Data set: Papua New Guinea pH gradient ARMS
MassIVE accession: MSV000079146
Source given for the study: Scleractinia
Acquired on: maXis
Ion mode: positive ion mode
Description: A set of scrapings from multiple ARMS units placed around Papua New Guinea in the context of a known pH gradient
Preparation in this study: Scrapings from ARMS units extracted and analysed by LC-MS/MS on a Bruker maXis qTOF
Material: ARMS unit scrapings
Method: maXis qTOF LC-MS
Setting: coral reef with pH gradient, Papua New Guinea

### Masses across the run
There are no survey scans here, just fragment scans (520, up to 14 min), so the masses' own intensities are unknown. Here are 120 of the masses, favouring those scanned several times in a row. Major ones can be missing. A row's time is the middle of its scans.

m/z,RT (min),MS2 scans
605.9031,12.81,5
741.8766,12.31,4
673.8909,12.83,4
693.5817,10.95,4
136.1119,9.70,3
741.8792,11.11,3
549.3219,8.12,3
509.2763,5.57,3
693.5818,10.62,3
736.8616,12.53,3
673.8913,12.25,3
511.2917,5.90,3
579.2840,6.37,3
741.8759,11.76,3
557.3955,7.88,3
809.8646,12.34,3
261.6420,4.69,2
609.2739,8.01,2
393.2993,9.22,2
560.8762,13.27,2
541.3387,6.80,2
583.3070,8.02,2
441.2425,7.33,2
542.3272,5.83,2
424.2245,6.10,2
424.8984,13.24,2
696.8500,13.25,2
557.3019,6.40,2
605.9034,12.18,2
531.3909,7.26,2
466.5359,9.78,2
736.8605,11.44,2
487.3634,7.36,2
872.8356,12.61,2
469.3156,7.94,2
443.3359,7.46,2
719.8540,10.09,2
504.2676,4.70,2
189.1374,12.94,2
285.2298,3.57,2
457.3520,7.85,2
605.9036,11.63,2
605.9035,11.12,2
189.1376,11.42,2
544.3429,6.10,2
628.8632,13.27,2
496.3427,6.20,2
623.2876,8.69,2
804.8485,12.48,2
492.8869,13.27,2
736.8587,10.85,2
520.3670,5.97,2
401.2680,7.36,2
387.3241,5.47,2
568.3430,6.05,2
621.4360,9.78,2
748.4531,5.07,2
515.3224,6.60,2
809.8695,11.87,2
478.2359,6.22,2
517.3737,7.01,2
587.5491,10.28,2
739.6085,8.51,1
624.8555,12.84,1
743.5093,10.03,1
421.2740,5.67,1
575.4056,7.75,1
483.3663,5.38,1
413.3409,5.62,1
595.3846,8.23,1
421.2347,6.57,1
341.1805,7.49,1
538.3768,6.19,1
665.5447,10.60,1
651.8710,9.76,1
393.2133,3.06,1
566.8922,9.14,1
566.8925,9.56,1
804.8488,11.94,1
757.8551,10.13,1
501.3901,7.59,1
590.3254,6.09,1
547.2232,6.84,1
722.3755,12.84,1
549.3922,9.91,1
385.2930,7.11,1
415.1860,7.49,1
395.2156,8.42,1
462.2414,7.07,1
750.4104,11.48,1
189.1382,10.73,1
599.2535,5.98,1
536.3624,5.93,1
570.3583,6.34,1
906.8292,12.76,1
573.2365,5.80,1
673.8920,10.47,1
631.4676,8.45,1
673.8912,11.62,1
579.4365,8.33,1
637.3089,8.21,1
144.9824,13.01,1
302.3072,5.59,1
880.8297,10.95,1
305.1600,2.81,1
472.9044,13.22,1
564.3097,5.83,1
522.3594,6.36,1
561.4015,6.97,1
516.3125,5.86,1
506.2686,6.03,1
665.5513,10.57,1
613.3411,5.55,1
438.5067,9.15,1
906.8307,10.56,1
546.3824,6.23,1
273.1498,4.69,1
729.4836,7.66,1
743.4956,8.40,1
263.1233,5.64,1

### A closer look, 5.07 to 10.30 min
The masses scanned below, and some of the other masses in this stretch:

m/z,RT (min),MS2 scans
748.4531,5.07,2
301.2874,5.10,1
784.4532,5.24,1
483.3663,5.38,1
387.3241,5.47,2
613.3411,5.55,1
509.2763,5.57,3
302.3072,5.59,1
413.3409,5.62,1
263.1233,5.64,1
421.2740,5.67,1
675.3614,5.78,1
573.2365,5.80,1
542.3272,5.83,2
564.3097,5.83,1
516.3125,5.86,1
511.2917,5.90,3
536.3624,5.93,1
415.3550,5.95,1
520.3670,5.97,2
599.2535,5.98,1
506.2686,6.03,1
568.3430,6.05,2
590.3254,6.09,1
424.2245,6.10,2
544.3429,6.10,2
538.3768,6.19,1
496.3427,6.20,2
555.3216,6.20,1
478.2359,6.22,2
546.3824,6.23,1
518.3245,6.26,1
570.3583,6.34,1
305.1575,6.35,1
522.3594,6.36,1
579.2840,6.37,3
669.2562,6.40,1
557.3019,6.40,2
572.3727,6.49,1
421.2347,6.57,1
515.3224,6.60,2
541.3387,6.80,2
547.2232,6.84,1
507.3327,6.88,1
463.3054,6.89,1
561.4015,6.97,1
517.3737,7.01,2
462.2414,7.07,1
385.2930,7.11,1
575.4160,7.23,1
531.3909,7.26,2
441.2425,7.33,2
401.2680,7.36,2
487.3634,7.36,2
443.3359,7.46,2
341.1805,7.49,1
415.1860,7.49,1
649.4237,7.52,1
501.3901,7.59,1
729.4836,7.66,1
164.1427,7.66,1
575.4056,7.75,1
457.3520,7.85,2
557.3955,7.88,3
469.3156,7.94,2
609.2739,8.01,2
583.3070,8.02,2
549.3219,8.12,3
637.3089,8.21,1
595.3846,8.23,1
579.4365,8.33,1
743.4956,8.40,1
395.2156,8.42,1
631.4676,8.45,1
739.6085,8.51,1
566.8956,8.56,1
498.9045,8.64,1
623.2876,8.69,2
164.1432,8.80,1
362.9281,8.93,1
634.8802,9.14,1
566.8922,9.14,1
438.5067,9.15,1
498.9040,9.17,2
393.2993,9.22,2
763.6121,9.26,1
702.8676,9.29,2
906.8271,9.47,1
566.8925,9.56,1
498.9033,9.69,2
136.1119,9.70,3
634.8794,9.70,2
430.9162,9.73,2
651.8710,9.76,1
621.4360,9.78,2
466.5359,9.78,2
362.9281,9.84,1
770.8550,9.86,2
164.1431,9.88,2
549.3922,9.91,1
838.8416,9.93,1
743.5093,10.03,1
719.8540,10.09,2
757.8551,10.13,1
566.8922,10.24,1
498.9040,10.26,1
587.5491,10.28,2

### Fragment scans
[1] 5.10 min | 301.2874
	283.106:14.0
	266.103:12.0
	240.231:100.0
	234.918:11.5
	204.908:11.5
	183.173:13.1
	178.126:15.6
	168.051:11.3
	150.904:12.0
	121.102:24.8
Ion formula probably C17H37N2O2+. This scan alone may not settle the call.

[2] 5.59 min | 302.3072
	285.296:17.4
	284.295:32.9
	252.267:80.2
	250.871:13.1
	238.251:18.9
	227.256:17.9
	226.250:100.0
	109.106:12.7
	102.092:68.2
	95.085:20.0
Ion formula probably C18H40NO2+.
Peak formulas, by exact mass:
- 95.085 C7H11+
- 102.092 C5H12NO+
- 226.250 C15H32N+ (loss of C3H8O2)
- 238.251 C16H32N+
- 252.267 C17H34N+
- 284.295 C18H38NO+ (loss of H2O)

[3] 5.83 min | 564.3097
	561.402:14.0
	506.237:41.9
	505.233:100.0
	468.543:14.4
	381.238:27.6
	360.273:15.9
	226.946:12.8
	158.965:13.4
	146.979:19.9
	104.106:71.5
Probably LPC 20:5, C28H48NO7P, as [M+Na]+.
Peak formulas, by exact mass:
- 104.106 C5H14NO+
- 505.233 C25H39NaO7P+ (loss of C3H9N)

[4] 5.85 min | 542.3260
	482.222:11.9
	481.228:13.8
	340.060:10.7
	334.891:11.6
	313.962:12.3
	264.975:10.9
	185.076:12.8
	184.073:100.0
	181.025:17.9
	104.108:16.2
Appears at about the same time as scan 3, and together they fit one molecule, C28H48NO7P, as [M+Na]+ there and [M+H]+ here. A weak lead: LPC 20:5, C28H48NO7P, [M+H]+.
Peak formulas, by exact mass:
- 104.108 C5H14NO+
- 181.025 C5H10O5P+

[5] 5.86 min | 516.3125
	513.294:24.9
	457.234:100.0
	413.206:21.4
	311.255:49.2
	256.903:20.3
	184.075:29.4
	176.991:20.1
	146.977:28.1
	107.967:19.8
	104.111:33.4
A weak lead: LPC 18:4, C26H46NO7P, [M+H]+.

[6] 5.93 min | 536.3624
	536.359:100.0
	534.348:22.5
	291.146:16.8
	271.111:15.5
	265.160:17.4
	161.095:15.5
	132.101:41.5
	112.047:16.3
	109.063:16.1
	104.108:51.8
Tentatively LDGCC 20:5, CCC=CCC=CCC=CCC=CCC=CCCCC(=O)OCC(O)COC(OCC[N+](C)(C)C)C(=O)[O-] or a related isomer (C30H49NO7, [M+H]+). This scan alone may not settle the call.
Ranked candidates for C30H49NO7 [M+H]+:
- LDGCC 20:5, CCC=CCC=CCC=CCC=CCC=CCCCC(=O)OCC(O)COC(OCC[N+](C)(C)C)C(=O)[O-], p=0.12
- none of these, p=0.88
Peak formulas, by exact mass:
- 104.108 C5H14NO+
- 109.063 C7H9O+
- 132.101 C6H14NO2+
- 161.095 C11H13O+
- 265.160 C19H21O+
- 271.111 C20H15O+
- 536.359 C30H50NO7+ precursor

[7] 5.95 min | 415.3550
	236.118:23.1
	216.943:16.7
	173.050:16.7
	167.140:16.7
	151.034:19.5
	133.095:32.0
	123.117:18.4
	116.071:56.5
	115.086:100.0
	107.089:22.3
Ion formula probably C23H47N2O4+. Much of the strong signal is not assigned to this ion.

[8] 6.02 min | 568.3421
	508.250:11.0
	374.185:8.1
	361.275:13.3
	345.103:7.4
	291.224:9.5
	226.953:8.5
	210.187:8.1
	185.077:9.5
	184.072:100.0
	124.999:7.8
Ion formula probably C30H51NO7P+.
Peak formulas, by exact mass:
- 124.999 C2H6O4P+
- 184.072 C5H15NO4P+
- 210.187 C13H24NO+
- 361.275 C23H37O3+

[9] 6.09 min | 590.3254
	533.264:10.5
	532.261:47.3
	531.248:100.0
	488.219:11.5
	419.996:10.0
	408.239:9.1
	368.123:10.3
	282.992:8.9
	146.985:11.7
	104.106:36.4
A weak lead: LPC 22:6, C30H50NO7P, [M+Na]+.
Peak formulas, by exact mass:
- 104.106 C5H14NO+
- 146.985 C4H4O4P+
- 488.219 C24H36NNaO6P+ (loss of C6H14O)
- 531.248 C27H41NaO7P+ (loss of C3H9N)

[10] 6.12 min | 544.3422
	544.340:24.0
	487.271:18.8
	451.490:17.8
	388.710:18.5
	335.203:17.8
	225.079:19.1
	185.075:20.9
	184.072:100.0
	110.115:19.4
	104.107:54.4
Ion formula probably C28H51NO7P+.

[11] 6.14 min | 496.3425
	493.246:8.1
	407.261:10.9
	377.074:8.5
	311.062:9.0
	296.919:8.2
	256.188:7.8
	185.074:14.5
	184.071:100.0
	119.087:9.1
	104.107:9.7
Ion formula probably C24H51NO7P+. Likely class: Glycerophospholipids.
Peak formulas, by exact mass:
- 104.107 C5H14NO+
- 119.087 C9H11+
- 184.071 C5H15NO4P+
- 256.188 C14H26NO3+

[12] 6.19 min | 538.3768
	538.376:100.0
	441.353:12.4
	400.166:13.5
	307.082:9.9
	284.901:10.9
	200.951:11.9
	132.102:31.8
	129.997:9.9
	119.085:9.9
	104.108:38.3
Ion formula probably C30H52NO7+. This scan alone may not settle the call.

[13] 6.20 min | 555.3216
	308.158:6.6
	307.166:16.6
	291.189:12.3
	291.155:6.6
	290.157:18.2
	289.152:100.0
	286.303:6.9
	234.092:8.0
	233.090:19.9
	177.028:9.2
Ion formula C24H54NaO8P2+; adduct and structure open. This scan alone may not settle the call.
Peak formulas, by exact mass:
- 177.028 C4H11NaO4P+

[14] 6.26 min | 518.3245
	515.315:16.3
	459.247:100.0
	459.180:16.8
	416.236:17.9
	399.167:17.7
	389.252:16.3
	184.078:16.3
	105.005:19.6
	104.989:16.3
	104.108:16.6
Probably LPC 16:0, C24H50NO7P, as [M+Na]+. This scan alone may not settle the call.
Peak formulas, by exact mass:
- 104.108 C5H14NO+
- 459.247 C21H41NaO7P+ (loss of C3H9N)

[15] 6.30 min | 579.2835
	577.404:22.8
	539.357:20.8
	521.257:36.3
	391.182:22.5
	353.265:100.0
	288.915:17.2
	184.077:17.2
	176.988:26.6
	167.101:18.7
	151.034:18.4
Ion formula C25H48NaO11S+; adduct and structure open. This scan alone may not settle the call.

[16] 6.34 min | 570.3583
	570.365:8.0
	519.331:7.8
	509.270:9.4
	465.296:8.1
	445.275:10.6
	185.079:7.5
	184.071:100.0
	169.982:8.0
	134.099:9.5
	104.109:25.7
A weak lead: LPC 22:5, C30H52NO7P, [M+H]+.
Peak formulas, by exact mass:
- 184.071 C5H15NO4P+
- 185.079 C9H13O4+
- 445.275 C23H42O6P+ (loss of C7H11NO)

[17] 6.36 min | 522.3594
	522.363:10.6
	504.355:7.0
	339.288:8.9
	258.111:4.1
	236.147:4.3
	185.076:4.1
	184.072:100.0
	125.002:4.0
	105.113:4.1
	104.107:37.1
Ion formula C26H53NO7P+; adduct and structure open. Likely class: Glycerophospholipids. This scan alone may not settle the call.
Peak formulas, by exact mass:
- 104.107 C5H14NO+
- 184.072 C5H15NO4P+
- 339.288 C21H39O3+ (loss of C5H14NO4P)

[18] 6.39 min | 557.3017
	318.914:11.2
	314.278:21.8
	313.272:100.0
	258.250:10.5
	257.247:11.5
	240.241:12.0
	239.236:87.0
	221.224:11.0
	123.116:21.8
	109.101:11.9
A weak lead: SQMG 16:0, C25H48O11S, [M+H]+.
Peak formulas, by exact mass:
- 109.101 C8H13+
- 123.116 C9H15+
- 221.224 C16H29+
- 239.236 C16H31O+
- 257.247 C16H33O2+
- 313.272 C19H37O3+

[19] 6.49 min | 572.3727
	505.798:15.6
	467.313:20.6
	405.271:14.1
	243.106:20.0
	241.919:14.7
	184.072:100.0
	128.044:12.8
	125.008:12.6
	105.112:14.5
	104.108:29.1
Ion formula probably C30H55NO7P+.
Peak formulas, by exact mass:
- 104.108 C5H14NO+
- 184.072 C5H15NO4P+

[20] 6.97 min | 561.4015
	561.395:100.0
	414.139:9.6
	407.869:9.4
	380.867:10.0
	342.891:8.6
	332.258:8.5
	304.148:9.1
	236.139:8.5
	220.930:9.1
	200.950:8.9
Ion formula probably C27H59N2NaO6P+. This ion alone may not settle the call.

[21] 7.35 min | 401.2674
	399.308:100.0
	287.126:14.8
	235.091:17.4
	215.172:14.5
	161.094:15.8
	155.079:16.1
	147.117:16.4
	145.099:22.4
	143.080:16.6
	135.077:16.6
Ion formula probably C23H38NaO4+. This ion alone may not settle the call. Much of the strong signal is not assigned to this ion.

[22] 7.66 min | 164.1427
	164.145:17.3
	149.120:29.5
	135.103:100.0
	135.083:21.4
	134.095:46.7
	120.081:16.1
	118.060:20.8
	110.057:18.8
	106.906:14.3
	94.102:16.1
C11H18N+; most likely C11H17N as [M+H]+. No structure assigned.
Peak formulas, by exact mass:
- 120.081 C8H10N+ (loss of C3H8)
- 134.095 C9H12N+ (loss of C2H6)

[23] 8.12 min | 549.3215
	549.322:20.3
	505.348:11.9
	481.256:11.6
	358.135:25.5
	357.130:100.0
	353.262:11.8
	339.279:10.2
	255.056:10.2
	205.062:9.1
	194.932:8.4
Tentatively C=C(C)C(CC=C(C)C)CC1(CC=C(C)C)C(=O)C2=C(OC(C)C(C)C2=O)C(C(CCC)CC(=O)O)=C1O or a related isomer (C32H46O6, [M+Na]+). This scan alone may not settle the call.
Ranked candidates for C32H46O6 [M+Na]+:
- C=C(C)C(CC=C(C)C)CC1(CC=C(C)C)C(=O)C2=C(OC(C)C(C)C2=O)C(C(CCC)CC(=O)O)=C1O, p=0.21
- C=C(C)CCC1(CC2CC(C(=C)C)C2(C)C)C(=O)C2=C(OC(C)C(C)C2=O)C(C(CCC)CC(=O)O)=C1O, p=0.18
- C=C(C)C1C(CC2(CC=C(C)C)C(=O)C(C(CCC)CC(=O)O)=C3OC(C)(C)CC(=O)C3=C2O)CC1(C)C, p=0.07
- C=C(C)CCC(CC1(CC=C(C)C)C(=O)C(C(CCC)CC(=O)O)=C(O)C2=C1OC(C)C(C)C2=O)C(=C)C, p=0.05
- none of these, p=0.49
Peak formulas, by exact mass:
- 353.262 C19H38NaO4+ (loss of C13H8O2)
- 549.322 C32H46NaO6+ precursor

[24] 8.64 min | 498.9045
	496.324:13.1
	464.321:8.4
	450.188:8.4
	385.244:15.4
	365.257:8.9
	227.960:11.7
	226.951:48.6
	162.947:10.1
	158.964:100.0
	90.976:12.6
Likely salt cluster ion.

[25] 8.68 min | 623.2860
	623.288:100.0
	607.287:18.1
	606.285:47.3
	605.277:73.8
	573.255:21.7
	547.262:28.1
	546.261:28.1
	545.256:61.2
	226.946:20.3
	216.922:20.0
Ion formula probably C36H39N4O6+.
Ranked candidates for C36H38N4O6 [M+H]+:
- C=CC1=C(C)c2cc3nc(c(CC(=O)OC)c4[nH]c(cc5[nH]c(cc1n2)c(C)c5CC)c(C)c4C(=O)O)C(C=CC(=O)OC)C3C, p=0.10
- COC(=O)CCC1=C(C)C2=NC1=CC1=NC(=CC3=NC(=Cc4[nH]c(c(=C(C)O)c4C)=C2)C(C(C)=O)=C3C)C(C)=C1CCC(=O)OC, p=0.07
- CCC1=C(C)C(=O)NC1=Cc1[nH]c(C#CC#Cc2[nH]c(C=C3NC(=O)C(C)=C3CC)c(C)c2CCC(=O)O)c(CCC(=O)O)c1C, p=0.04
- none of these, p=0.79
Peak formulas, by exact mass:
- 545.256 C34H33N4O3+ (loss of C2H6O3)
- 547.262 C35H35N2O4+ (loss of CH4N2O2)
- 605.277 C36H37N4O5+ (loss of H2O)
- 623.288 C36H39N4O6+ precursor

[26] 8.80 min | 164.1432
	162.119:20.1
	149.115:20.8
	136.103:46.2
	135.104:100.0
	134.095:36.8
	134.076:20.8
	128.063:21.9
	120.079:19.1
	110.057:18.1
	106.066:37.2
C11H18N+; most likely C11H17N as [M+H]+. No structure assigned. Much of the strong signal is not assigned to this ion.

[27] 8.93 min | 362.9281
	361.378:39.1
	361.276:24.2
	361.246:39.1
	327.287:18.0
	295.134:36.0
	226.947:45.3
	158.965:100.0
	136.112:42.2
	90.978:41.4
Likely salt cluster ion. This scan alone may not settle the call.

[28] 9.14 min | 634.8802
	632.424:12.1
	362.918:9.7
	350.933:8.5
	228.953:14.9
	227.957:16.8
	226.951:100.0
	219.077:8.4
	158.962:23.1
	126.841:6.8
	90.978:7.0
Likely salt cluster ion. This scan alone may not settle the call.

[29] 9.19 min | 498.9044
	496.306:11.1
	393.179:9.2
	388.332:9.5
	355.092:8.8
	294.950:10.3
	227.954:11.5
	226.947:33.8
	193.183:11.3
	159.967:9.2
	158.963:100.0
Likely salt cluster ion. This scan alone may not settle the call.

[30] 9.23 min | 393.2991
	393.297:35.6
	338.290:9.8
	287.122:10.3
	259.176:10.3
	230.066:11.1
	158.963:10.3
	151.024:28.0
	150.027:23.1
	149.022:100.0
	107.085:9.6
Ion formula probably C24H41O4+. This scan alone may not settle the call.
Peak formulas, by exact mass:
- 107.085 C8H11+
- 149.022 C8H5O3+
- 393.297 C24H41O4+ precursor

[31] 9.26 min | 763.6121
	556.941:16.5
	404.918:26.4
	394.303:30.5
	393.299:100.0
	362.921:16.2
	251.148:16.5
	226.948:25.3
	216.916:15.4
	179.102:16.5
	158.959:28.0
Ion formula probably C44H84NaO8+. This scan alone may not settle the call. Much of the strong signal is not assigned to this ion.

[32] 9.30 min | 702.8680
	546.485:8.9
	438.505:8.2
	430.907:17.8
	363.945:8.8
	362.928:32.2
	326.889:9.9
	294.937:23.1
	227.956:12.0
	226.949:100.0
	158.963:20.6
Likely salt cluster ion. This scan alone may not settle the call.

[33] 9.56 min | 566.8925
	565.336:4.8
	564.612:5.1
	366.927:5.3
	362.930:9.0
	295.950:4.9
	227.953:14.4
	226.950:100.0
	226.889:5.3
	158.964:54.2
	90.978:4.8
Likely salt cluster ion.

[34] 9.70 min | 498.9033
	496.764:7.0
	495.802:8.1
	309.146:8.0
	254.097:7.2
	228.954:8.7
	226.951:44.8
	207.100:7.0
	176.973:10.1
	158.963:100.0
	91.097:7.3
Likely salt cluster ion. This scan alone may not settle the call.

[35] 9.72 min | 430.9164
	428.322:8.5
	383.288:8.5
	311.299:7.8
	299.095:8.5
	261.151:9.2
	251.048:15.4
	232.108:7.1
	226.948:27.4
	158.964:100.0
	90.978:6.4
Likely salt cluster ion.

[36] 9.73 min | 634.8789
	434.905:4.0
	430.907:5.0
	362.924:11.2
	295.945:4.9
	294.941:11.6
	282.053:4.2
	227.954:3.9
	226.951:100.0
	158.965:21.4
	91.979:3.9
Likely salt cluster ion.

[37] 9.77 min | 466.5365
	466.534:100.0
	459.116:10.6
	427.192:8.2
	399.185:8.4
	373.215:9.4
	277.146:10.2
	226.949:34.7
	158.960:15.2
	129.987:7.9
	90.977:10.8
Ion formula probably C32H68N+. This scan alone may not settle the call.

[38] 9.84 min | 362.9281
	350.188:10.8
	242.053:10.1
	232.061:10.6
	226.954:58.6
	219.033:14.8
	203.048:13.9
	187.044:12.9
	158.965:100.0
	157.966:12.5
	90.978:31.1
Likely salt cluster ion. This scan alone may not settle the call.

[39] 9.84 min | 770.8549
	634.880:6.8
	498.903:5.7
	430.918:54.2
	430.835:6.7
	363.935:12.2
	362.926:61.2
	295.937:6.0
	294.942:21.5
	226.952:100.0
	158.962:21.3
Likely salt cluster ion. This scan alone may not settle the call.

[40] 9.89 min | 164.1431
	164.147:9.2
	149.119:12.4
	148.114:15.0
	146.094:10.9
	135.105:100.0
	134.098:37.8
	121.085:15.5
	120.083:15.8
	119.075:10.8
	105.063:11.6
Ion formula C11H18N+; adduct and structure open. This scan alone may not settle the call. Much of the strong signal is not assigned to this ion.

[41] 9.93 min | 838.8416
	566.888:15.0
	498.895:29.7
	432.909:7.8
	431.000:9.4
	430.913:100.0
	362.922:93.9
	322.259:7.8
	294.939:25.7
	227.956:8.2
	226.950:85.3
Likely salt cluster ion.

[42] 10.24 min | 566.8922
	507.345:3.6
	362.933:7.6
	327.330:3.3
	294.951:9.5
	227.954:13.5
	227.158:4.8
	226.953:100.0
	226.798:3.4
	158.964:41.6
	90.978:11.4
Likely salt cluster ion.

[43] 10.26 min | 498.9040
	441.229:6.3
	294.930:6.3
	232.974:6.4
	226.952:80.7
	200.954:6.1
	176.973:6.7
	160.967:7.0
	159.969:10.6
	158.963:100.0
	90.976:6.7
Likely salt cluster ion.

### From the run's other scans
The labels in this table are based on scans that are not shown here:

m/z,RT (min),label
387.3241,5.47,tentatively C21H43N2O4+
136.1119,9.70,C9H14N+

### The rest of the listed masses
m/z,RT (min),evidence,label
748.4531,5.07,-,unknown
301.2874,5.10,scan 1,tentatively C17H37N2O2+
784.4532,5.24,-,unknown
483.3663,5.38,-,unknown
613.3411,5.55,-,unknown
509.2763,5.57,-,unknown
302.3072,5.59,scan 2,tentatively C18H40NO2+
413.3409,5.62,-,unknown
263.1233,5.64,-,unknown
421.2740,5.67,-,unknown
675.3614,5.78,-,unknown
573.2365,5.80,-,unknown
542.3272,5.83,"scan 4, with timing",probably [M+H]+ of the molecule that gives 564.3097 (likely LPC 20:5)
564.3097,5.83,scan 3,"likely LPC 20:5, C28H48NO7P [M+Na]+"
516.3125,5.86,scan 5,"tentatively LPC 18:4, C26H46NO7P [M+H]+"
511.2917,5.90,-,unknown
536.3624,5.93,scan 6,"tentatively LDGCC 20:5 or an isomer, C30H49NO7 [M+H]+"
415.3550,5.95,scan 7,tentatively C23H47N2O4+ (the spectrum may be mixed)
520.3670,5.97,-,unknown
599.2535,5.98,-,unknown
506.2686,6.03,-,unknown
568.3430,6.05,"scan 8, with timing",probably [M+H]+ of the molecule that gives 590.3254 (tentatively LPC 22:6)
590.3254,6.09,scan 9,"tentatively LPC 22:6, C30H50NO7P [M+Na]+"
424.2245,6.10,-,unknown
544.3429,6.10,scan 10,tentatively C28H51NO7P+
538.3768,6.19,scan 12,tentatively C30H52NO7+
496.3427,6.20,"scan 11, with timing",probably [M+H]+ of the molecule that gives 518.3245 (likely LPC 16:0)
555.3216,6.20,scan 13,probably C24H54NaO8P2+
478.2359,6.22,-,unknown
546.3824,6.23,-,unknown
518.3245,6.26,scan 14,"likely LPC 16:0, C24H50NO7P [M+Na]+"
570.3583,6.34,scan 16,"tentatively LPC 22:5, C30H52NO7P [M+H]+"
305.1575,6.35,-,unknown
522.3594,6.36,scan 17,probably C26H53NO7P+
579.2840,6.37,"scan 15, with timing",probably [M+Na]+ of the molecule that gives 557.3019 (tentatively SQMG 16:0)
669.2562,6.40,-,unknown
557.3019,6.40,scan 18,"tentatively SQMG 16:0, C25H48O11S [M+H]+"
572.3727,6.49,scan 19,tentatively C30H55NO7P+
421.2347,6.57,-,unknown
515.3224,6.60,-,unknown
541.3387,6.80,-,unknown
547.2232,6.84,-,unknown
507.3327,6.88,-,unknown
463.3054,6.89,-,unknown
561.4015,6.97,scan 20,tentatively C27H59N2NaO6P+
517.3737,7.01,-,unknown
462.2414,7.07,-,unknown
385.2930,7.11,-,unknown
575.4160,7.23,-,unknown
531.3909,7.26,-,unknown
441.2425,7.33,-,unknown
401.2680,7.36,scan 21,tentatively C23H38NaO4+ (the spectrum may be mixed)
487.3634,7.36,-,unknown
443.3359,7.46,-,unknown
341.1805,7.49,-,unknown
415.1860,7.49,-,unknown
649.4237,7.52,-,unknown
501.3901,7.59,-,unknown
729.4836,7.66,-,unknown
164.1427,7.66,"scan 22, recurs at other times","probably C11H17N [M+H]+ (perhaps background, or a peak's tail)"
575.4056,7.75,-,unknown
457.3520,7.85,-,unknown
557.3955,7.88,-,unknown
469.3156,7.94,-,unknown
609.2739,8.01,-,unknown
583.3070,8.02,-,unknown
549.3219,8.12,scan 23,"tentatively C=C(C)C(CC=C(C)C)CC1(CC=C(C)C)C(=O)C2=C(OC(C)C(C)C2=O)C(C(CCC)CC(=O)O)=C1O or an isomer, C32H46O6 [M+Na]+"
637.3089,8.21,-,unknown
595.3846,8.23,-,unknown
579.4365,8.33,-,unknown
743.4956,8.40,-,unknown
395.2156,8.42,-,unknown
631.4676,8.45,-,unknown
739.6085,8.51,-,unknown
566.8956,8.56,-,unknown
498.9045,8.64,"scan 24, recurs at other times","probably a salt cluster ion (perhaps background, or a peak's tail)"
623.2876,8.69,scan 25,tentatively C36H39N4O6+
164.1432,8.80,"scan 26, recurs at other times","probably C11H17N [M+H]+ (the spectrum may be mixed) (perhaps background, or a peak's tail)"
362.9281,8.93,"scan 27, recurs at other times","probably a salt cluster ion (perhaps background, or a peak's tail)"
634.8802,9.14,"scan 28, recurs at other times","probably a salt cluster ion (perhaps background, or a peak's tail)"
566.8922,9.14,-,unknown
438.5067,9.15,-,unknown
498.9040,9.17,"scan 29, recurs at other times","probably a salt cluster ion (perhaps background, or a peak's tail)"
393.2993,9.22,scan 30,tentatively C24H41O4+
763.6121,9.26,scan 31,tentatively C44H84NaO8+ (the spectrum may be mixed)
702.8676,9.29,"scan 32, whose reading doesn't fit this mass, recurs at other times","unknown (perhaps background, or a peak's tail)"
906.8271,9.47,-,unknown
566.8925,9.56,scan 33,probably a salt cluster ion
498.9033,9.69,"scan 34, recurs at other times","probably a salt cluster ion (perhaps background, or a peak's tail)"
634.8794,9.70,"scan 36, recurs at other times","probably a salt cluster ion (perhaps background, or a peak's tail)"
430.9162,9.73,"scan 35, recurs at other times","probably a salt cluster ion (perhaps background, or a peak's tail)"
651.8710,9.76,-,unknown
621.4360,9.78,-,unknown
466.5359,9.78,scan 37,tentatively C32H68N+
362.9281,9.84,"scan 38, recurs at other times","probably a salt cluster ion (perhaps background, or a peak's tail)"
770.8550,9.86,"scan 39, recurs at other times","probably a salt cluster ion (perhaps background, or a peak's tail)"
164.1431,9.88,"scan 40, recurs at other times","probably C11H18N+ (the spectrum may be mixed) (perhaps background, or a peak's tail)"
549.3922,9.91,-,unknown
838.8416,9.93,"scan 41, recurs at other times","probably a salt cluster ion (perhaps background, or a peak's tail)"
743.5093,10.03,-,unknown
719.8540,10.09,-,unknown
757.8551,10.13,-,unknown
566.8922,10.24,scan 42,probably a salt cluster ion
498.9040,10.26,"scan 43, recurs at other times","probably a salt cluster ion (perhaps background, or a peak's tail)"
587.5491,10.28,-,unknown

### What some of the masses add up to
- At 5.83 min, 2 masses probably come from one molecule, likely LPC 20:5 (C28H48NO7P): 564.3097 [M+Na]+ and 542.3272 [M+H]+.
- At 6.09 min, 2 masses probably come from one molecule, tentatively LPC 22:6 (C30H50NO7P): 590.3254 [M+Na]+ and 568.3430 [M+H]+.
- At 6.26 min, 2 masses probably come from one molecule, likely LPC 16:0 (C24H50NO7P): 518.3245 [M+Na]+ and 496.3427 [M+H]+.
- At 6.40 min, 2 masses probably come from one molecule, tentatively SQMG 16:0 (C25H48O11S): 557.3019 [M+H]+ and 579.2840 [M+Na]+.